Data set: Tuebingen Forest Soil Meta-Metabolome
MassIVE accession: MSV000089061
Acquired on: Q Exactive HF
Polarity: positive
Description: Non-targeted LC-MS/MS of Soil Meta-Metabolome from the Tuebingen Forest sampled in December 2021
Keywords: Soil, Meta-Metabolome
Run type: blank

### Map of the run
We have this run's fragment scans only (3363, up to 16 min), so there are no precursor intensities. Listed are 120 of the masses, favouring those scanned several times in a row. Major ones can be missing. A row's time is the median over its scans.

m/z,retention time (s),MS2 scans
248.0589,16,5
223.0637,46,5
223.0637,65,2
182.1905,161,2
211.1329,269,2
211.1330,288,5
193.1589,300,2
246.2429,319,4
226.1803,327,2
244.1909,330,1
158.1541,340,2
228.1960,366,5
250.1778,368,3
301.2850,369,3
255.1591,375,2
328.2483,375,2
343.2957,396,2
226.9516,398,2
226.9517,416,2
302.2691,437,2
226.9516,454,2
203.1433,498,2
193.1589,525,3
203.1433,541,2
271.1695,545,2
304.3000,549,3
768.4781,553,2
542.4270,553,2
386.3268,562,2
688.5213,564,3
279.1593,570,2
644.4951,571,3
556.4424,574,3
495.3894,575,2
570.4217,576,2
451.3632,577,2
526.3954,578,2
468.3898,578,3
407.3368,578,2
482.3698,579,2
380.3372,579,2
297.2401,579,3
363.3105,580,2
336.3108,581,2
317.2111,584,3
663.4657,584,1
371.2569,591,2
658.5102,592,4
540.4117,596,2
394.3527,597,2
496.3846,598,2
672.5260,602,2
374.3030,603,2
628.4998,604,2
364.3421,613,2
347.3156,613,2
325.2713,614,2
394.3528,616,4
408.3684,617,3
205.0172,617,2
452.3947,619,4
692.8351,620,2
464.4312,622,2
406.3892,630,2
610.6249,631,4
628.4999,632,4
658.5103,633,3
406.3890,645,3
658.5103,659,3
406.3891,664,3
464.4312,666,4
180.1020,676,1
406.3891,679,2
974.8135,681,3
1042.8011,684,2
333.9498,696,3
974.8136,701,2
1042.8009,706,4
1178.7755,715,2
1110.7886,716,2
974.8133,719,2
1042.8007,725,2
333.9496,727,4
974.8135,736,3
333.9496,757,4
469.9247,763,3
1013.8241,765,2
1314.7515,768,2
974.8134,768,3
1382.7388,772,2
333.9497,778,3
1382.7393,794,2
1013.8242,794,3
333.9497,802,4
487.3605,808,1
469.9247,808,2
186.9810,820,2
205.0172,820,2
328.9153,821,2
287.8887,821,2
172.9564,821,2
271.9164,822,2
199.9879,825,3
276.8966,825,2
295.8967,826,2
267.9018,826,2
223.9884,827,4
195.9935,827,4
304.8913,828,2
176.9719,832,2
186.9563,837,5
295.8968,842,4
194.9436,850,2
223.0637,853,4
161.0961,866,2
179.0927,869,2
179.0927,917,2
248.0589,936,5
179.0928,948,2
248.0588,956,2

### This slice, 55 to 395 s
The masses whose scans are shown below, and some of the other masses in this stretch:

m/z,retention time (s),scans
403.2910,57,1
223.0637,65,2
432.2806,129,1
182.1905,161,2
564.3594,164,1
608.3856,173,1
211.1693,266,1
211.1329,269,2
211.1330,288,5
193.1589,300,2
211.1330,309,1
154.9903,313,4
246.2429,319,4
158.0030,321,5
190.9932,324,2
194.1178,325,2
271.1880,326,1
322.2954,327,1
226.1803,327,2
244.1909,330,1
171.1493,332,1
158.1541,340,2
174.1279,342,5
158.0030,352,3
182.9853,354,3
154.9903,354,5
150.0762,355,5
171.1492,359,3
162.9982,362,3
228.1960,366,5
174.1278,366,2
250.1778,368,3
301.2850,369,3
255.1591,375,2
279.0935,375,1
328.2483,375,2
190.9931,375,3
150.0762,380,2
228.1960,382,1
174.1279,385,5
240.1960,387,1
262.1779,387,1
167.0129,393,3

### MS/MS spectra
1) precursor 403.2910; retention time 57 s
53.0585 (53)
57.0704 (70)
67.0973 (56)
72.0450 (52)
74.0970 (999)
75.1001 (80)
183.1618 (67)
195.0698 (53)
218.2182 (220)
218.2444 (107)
Low-mass fragments fit 74.0970 C4H12N+, 72.0450 C3H6NO+, 57.0704 C4H9+.

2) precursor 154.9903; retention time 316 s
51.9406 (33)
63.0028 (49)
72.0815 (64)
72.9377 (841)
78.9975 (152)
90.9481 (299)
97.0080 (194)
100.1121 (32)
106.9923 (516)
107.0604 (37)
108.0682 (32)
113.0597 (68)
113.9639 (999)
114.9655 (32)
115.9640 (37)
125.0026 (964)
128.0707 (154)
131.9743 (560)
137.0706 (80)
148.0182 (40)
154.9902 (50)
Likely iron adduct ion: FeC4H7N2O+.

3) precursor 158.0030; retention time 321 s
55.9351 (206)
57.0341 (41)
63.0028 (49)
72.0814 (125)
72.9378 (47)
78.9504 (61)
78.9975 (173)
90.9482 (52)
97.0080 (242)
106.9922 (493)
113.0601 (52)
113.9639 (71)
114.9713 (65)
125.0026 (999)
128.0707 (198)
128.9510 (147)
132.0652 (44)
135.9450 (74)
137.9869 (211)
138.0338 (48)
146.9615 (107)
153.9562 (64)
Unknown.

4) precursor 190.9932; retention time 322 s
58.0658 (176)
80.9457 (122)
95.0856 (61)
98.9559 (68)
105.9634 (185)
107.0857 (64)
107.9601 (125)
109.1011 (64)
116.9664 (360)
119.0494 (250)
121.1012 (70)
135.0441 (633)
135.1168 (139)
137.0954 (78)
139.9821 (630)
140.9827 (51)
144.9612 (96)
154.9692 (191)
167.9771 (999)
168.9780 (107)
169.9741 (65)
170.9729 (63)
Reads as inorganic or metal-containing ion.

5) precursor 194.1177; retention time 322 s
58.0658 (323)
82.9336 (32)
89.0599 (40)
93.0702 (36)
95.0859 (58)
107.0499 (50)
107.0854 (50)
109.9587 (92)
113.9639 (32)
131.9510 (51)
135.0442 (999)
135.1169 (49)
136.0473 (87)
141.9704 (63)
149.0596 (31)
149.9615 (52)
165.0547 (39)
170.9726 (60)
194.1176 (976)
Best ion formula, uncertain: C11H16NO2+.
Annotated peaks:
m/z 58.0658 C3H8N+
m/z 95.0859 C7H11+
m/z 107.0499 C7H7O+
m/z 107.0854 C8H11+
m/z 135.0442 C8H7O2+
m/z 135.1169 C10H15+
m/z 194.1176 C11H16NO2+ precursor
Ranked candidates for C11H16NO2 [M]+:
(3-carboxyphenyl)methyl-trimethylazanium, C[N+](C)(C)Cc1cccc(C(=O)O)c1, p=0.47
(4-carboxyphenyl)methyl-trimethylazanium, C[N+](C)(C)Cc1ccc(C(=O)O)cc1, p=0.05
something else, p=0.48

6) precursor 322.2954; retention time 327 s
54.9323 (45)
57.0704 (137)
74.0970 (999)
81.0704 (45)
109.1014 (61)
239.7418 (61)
Low-mass fragments fit 109.1014 C8H13+, 74.0970 C4H12N+, 57.0704 C4H9+.

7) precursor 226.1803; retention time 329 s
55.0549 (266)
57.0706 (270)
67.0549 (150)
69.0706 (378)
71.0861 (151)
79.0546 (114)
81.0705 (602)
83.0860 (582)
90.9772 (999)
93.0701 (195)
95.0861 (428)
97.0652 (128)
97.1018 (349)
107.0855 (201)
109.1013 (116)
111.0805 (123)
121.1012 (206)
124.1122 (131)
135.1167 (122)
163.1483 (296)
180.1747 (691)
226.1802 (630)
Best ion formula, uncertain: C13H24NO2+.
Annotated peaks:
m/z 55.0549 C4H7+
m/z 57.0706 C4H9+
m/z 67.0549 C5H7+
m/z 69.0706 C5H9+
m/z 71.0861 C5H11+
m/z 79.0546 C6H7+
m/z 81.0705 C6H9+
m/z 83.0860 C6H11+
m/z 93.0701 C7H9+
m/z 95.0861 C7H11+
m/z 97.0652 C6H9O+
m/z 97.1018 C7H13+
m/z 107.0855 C8H11+
m/z 109.1013 C8H13+
m/z 111.0805 C7H11O+
m/z 121.1012 C9H13+
m/z 124.1122 C8H14N+
m/z 135.1167 C10H15+
m/z 163.1483 C12H19+
m/z 180.1747 C12H22N+
m/z 226.1802 C13H24NO2+ precursor

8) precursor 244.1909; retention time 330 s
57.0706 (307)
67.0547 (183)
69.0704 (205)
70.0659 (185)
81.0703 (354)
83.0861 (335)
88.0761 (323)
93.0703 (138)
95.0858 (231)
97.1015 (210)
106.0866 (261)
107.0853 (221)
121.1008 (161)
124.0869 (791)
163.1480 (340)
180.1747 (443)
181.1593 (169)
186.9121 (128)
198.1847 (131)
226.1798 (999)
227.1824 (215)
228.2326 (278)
The ion is C13H26NO3+.
Annotated peaks:
m/z 57.0706 C4H9+
m/z 67.0547 C5H7+
m/z 69.0704 C5H9+
m/z 81.0703 C6H9+
m/z 83.0861 C6H11+
m/z 93.0703 C7H9+
m/z 95.0858 C7H11+
m/z 97.1015 C7H13+
m/z 107.0853 C8H11+
m/z 121.1008 C9H13+
m/z 163.1480 C12H19+
m/z 180.1747 C12H22N+
m/z 181.1593 C12H21O+

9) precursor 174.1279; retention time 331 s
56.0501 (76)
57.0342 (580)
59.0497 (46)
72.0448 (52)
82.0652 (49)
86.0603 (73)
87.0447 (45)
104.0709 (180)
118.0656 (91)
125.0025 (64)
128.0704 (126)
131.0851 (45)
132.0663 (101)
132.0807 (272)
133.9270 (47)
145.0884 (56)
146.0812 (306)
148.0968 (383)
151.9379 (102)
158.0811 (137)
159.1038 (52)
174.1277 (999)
Best ion formula, uncertain: C12H16N+. Much of the strong signal is not assigned to this ion.

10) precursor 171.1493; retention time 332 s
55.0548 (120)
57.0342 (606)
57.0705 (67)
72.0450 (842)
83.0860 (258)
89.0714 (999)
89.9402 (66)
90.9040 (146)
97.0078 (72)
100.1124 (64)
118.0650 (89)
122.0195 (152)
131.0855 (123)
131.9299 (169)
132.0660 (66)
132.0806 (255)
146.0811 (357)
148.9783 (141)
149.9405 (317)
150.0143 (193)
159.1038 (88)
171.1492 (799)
Likely formula C9H18N2O ([M+H]+, ion C9H19N2O+).
Annotated peaks:
m/z 55.0548 C4H7+
m/z 57.0342 C3H5O+
m/z 57.0705 C4H9+
m/z 72.0450 C3H6NO+
m/z 83.0860 C6H11+
m/z 89.0714 C3H9N2O+
m/z 100.1124 C6H14N+
m/z 171.1492 C9H19N2O+ precursor

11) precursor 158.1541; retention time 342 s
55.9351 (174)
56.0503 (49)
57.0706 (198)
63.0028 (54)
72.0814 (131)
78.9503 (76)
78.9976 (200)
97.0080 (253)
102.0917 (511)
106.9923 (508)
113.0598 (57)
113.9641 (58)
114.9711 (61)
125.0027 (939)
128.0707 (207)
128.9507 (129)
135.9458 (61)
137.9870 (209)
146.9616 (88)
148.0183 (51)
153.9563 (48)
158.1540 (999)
Best ion formula, uncertain: C9H20NO+.

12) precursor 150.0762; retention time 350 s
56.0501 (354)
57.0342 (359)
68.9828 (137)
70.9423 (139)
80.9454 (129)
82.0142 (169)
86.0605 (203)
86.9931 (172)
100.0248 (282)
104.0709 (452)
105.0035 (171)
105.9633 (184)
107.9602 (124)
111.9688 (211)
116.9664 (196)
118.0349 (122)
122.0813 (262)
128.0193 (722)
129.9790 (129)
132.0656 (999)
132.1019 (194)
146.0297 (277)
Likely formula C5H11NO4 ([M+H]+, ion C5H12NO4+). Much of the strong signal is not assigned to this ion.

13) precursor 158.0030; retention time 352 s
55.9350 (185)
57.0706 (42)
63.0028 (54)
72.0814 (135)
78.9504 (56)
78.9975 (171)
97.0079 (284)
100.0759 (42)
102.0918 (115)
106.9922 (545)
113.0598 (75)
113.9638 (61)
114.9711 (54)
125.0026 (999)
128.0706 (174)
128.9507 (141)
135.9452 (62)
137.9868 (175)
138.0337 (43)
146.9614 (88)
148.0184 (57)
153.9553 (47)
Unknown.

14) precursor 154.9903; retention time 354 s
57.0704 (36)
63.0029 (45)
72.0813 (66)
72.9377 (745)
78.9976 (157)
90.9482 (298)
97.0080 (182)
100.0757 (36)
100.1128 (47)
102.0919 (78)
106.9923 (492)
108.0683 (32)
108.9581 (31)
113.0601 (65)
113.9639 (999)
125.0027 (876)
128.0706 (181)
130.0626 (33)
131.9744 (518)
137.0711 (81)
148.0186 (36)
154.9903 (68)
Likely iron adduct ion: FeC4H7N2O+.

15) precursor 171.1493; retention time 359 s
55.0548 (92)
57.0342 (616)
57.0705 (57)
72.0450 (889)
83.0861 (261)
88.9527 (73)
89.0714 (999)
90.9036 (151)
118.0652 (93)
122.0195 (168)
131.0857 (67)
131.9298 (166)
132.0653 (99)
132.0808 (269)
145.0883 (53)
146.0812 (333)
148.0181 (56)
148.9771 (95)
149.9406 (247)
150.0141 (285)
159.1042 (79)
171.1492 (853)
Likely formula C9H18N2O ([M+H]+, ion C9H19N2O+).
Annotated peaks:
m/z 55.0548 C4H7+
m/z 57.0342 C3H5O+
m/z 57.0705 C4H9+
m/z 72.0450 C3H6NO+
m/z 83.0861 C6H11+
m/z 89.0714 C3H9N2O+
m/z 171.1492 C9H19N2O+ precursor

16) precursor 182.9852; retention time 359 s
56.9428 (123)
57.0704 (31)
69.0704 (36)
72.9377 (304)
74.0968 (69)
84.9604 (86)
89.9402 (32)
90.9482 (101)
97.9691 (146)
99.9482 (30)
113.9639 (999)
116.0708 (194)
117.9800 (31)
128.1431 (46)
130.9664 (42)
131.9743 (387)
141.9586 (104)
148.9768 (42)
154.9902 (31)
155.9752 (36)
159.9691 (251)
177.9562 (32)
Reads as inorganic or metal-containing ion.

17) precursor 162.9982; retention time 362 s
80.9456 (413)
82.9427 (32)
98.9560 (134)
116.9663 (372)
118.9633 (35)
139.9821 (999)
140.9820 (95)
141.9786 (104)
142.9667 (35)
Reads as inorganic or metal-containing ion.

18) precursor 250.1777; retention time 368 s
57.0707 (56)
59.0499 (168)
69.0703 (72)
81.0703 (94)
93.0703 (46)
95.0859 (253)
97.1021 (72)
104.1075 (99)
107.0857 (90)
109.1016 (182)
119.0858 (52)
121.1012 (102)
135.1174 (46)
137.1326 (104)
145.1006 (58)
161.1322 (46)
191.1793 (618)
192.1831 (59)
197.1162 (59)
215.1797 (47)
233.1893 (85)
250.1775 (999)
Likely formula C13H25NO2 ([M+Na]+, ion C13H25NNaO2+). Another ion of the same compound would help confirm this.
Annotated peaks:
m/z 57.0707 C4H9+
m/z 59.0499 C3H7O+
m/z 69.0703 C5H9+
m/z 81.0703 C6H9+
m/z 93.0703 C7H9+
m/z 95.0859 C7H11+
m/z 97.1021 C7H13+
m/z 104.1075 C5H14NO+
m/z 107.0857 C8H11+
m/z 109.1016 C8H13+
m/z 119.0858 C9H11+
m/z 121.1012 C9H13+
m/z 135.1174 C10H15+
m/z 137.1326 C10H17+
m/z 145.1006 C11H13+
m/z 161.1322 C12H17+
m/z 250.1775 C13H25NNaO2+ precursor

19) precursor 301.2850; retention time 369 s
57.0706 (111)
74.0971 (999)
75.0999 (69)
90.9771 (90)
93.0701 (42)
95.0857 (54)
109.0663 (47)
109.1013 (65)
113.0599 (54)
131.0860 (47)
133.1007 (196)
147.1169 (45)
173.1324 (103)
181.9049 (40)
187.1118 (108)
Best ion formula, uncertain: C17H37N2O2+. A better scan would help confirm this.
Annotated peaks:
m/z 57.0706 C4H9+
m/z 74.0971 C4H12N+
m/z 93.0701 C7H9+
m/z 95.0857 C7H11+
m/z 109.1013 C8H13+
m/z 113.0599 C6H9O2+
m/z 131.0860 C10H11+
m/z 133.1007 C10H13+
m/z 147.1169 C11H15+

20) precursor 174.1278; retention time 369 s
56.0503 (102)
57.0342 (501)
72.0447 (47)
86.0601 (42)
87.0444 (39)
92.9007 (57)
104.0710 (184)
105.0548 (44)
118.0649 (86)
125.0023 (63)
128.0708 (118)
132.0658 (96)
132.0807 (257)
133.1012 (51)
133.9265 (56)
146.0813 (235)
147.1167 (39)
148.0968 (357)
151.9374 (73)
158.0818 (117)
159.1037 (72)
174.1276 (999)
Best ion formula, uncertain: C12H16N+.

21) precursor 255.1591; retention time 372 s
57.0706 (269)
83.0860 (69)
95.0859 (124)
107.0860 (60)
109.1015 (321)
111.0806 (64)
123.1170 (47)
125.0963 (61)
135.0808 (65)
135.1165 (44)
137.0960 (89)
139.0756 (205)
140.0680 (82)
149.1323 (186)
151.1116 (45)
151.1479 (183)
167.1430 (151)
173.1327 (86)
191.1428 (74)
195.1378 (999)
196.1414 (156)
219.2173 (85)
Likely formula C14H22O4 ([M+H]+, ion C14H23O4+).
Annotated peaks:
m/z 57.0706 C4H9+
m/z 83.0860 C6H11+
m/z 95.0859 C7H11+
m/z 107.0860 C8H11+
m/z 109.1015 C8H13+
m/z 111.0806 C7H11O+
m/z 123.1170 C9H15+
m/z 125.0963 C8H13O+
m/z 135.0808 C9H11O+
m/z 135.1165 C10H15+
m/z 137.0960 C9H13O+
m/z 139.0756 C8H11O2+
m/z 149.1323 C11H17+
m/z 151.1116 C10H15O+
m/z 151.1479 C11H19+
m/z 167.1430 C11H19O+
m/z 173.1327 C13H17+
m/z 191.1428 C13H19O+
m/z 195.1378 C12H19O2+

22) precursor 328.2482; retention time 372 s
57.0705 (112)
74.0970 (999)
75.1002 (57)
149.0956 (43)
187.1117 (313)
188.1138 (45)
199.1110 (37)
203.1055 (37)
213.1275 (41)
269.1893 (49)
Likely formula C18H33NO4 ([M+H]+, ion C18H34NO4+). A better scan would help confirm this.
Annotated peaks:
m/z 57.0705 C4H9+
m/z 74.0970 C4H12N+
m/z 149.0956 C10H13O+

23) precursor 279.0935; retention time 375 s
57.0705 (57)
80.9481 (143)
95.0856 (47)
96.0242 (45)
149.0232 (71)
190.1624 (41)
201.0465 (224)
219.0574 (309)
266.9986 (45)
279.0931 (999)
Best ion formula, uncertain: C18H16OP+.

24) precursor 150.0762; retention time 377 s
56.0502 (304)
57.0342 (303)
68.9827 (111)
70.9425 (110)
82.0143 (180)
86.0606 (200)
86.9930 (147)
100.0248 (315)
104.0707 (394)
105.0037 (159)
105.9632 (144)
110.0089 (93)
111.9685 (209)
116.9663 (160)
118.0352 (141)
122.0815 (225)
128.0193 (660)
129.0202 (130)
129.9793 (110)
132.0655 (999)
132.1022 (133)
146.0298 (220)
Likely formula C5H11NO4 ([M+H]+, ion C5H12NO4+).

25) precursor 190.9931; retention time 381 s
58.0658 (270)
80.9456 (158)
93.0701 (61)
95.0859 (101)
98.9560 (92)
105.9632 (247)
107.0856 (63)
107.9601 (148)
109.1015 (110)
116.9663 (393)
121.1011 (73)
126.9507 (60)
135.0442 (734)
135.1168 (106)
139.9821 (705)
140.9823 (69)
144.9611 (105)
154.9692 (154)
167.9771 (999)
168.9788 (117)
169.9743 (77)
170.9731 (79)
Reads as inorganic or metal-containing ion.

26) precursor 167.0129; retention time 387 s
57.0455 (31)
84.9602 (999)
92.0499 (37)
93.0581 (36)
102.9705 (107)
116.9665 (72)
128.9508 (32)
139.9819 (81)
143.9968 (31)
Reads as inorganic or metal-containing ion.

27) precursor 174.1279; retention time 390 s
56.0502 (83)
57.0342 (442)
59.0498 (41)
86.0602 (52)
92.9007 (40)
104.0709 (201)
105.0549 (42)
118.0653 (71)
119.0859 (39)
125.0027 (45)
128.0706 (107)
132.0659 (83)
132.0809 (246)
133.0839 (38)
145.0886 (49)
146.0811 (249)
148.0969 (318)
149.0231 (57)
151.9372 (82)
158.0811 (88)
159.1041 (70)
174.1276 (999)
Best ion formula, uncertain: C12H16N+.

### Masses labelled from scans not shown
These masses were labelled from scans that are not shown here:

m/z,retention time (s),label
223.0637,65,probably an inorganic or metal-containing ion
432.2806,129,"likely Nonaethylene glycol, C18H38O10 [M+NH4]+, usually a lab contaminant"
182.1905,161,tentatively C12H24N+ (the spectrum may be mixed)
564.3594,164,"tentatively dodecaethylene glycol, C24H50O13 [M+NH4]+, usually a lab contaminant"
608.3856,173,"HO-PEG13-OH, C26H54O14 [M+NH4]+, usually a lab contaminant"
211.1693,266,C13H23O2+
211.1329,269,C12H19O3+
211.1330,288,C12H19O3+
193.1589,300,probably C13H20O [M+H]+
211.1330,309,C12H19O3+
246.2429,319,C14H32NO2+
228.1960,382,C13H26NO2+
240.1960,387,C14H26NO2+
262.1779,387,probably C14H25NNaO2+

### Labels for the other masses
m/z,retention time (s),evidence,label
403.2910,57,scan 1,unassigned
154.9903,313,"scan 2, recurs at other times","probably an iron adduct ion (perhaps background, or a peak's tail)"
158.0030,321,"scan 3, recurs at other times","unassigned (perhaps background, or a peak's tail)"
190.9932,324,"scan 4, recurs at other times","probably an inorganic or metal-containing ion (perhaps background, or a peak's tail)"
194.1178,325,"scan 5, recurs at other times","tentatively C11H16NO2+ (perhaps background, or a peak's tail)"
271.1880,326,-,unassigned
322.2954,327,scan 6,unassigned
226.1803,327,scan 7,tentatively C13H24NO2+
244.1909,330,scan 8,C13H26NO3+
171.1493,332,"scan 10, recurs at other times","probably C9H18N2O [M+H]+ (perhaps background, or a peak's tail)"
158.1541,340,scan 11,tentatively C9H20NO+
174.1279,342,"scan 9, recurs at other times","tentatively C12H16N+ (the spectrum may be mixed) (perhaps background, or a peak's tail)"
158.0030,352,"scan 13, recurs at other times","unassigned (perhaps background, or a peak's tail)"
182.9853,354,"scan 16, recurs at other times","probably an inorganic or metal-containing ion (perhaps background, or a peak's tail)"
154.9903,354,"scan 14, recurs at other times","probably an iron adduct ion (perhaps background, or a peak's tail)"
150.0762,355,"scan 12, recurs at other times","probably C5H11NO4 [M+H]+ (the spectrum may be mixed) (perhaps background, or a peak's tail)"
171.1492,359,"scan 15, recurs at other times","probably C9H18N2O [M+H]+ (perhaps background, or a peak's tail)"
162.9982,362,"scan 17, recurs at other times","probably an inorganic or metal-containing ion (perhaps background, or a peak's tail)"
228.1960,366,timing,probably [M+H]+ of the molecule that gives 250.1778 (C13H25NO2)
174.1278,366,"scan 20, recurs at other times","tentatively C12H16N+ (perhaps background, or a peak's tail)"
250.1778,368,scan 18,probably C13H25NO2 [M+Na]+
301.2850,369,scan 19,tentatively C17H37N2O2+
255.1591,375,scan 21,probably C14H22O4 [M+H]+
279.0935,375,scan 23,tentatively C18H16OP+
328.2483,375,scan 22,probably C18H33NO4 [M+H]+
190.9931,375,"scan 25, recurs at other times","probably an inorganic or metal-containing ion (perhaps background, or a peak's tail)"
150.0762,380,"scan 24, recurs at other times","probably C5H11NO4 [M+H]+ (perhaps background, or a peak's tail)"
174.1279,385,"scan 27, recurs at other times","tentatively C12H16N+ (perhaps background, or a peak's tail)"
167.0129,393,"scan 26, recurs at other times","probably an inorganic or metal-containing ion (perhaps background, or a peak's tail)"

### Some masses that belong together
- At 368 s, 2 masses probably come from one molecule, C13H25NO2: 250.1778 [M+Na]+ and 228.1960 [M+H]+.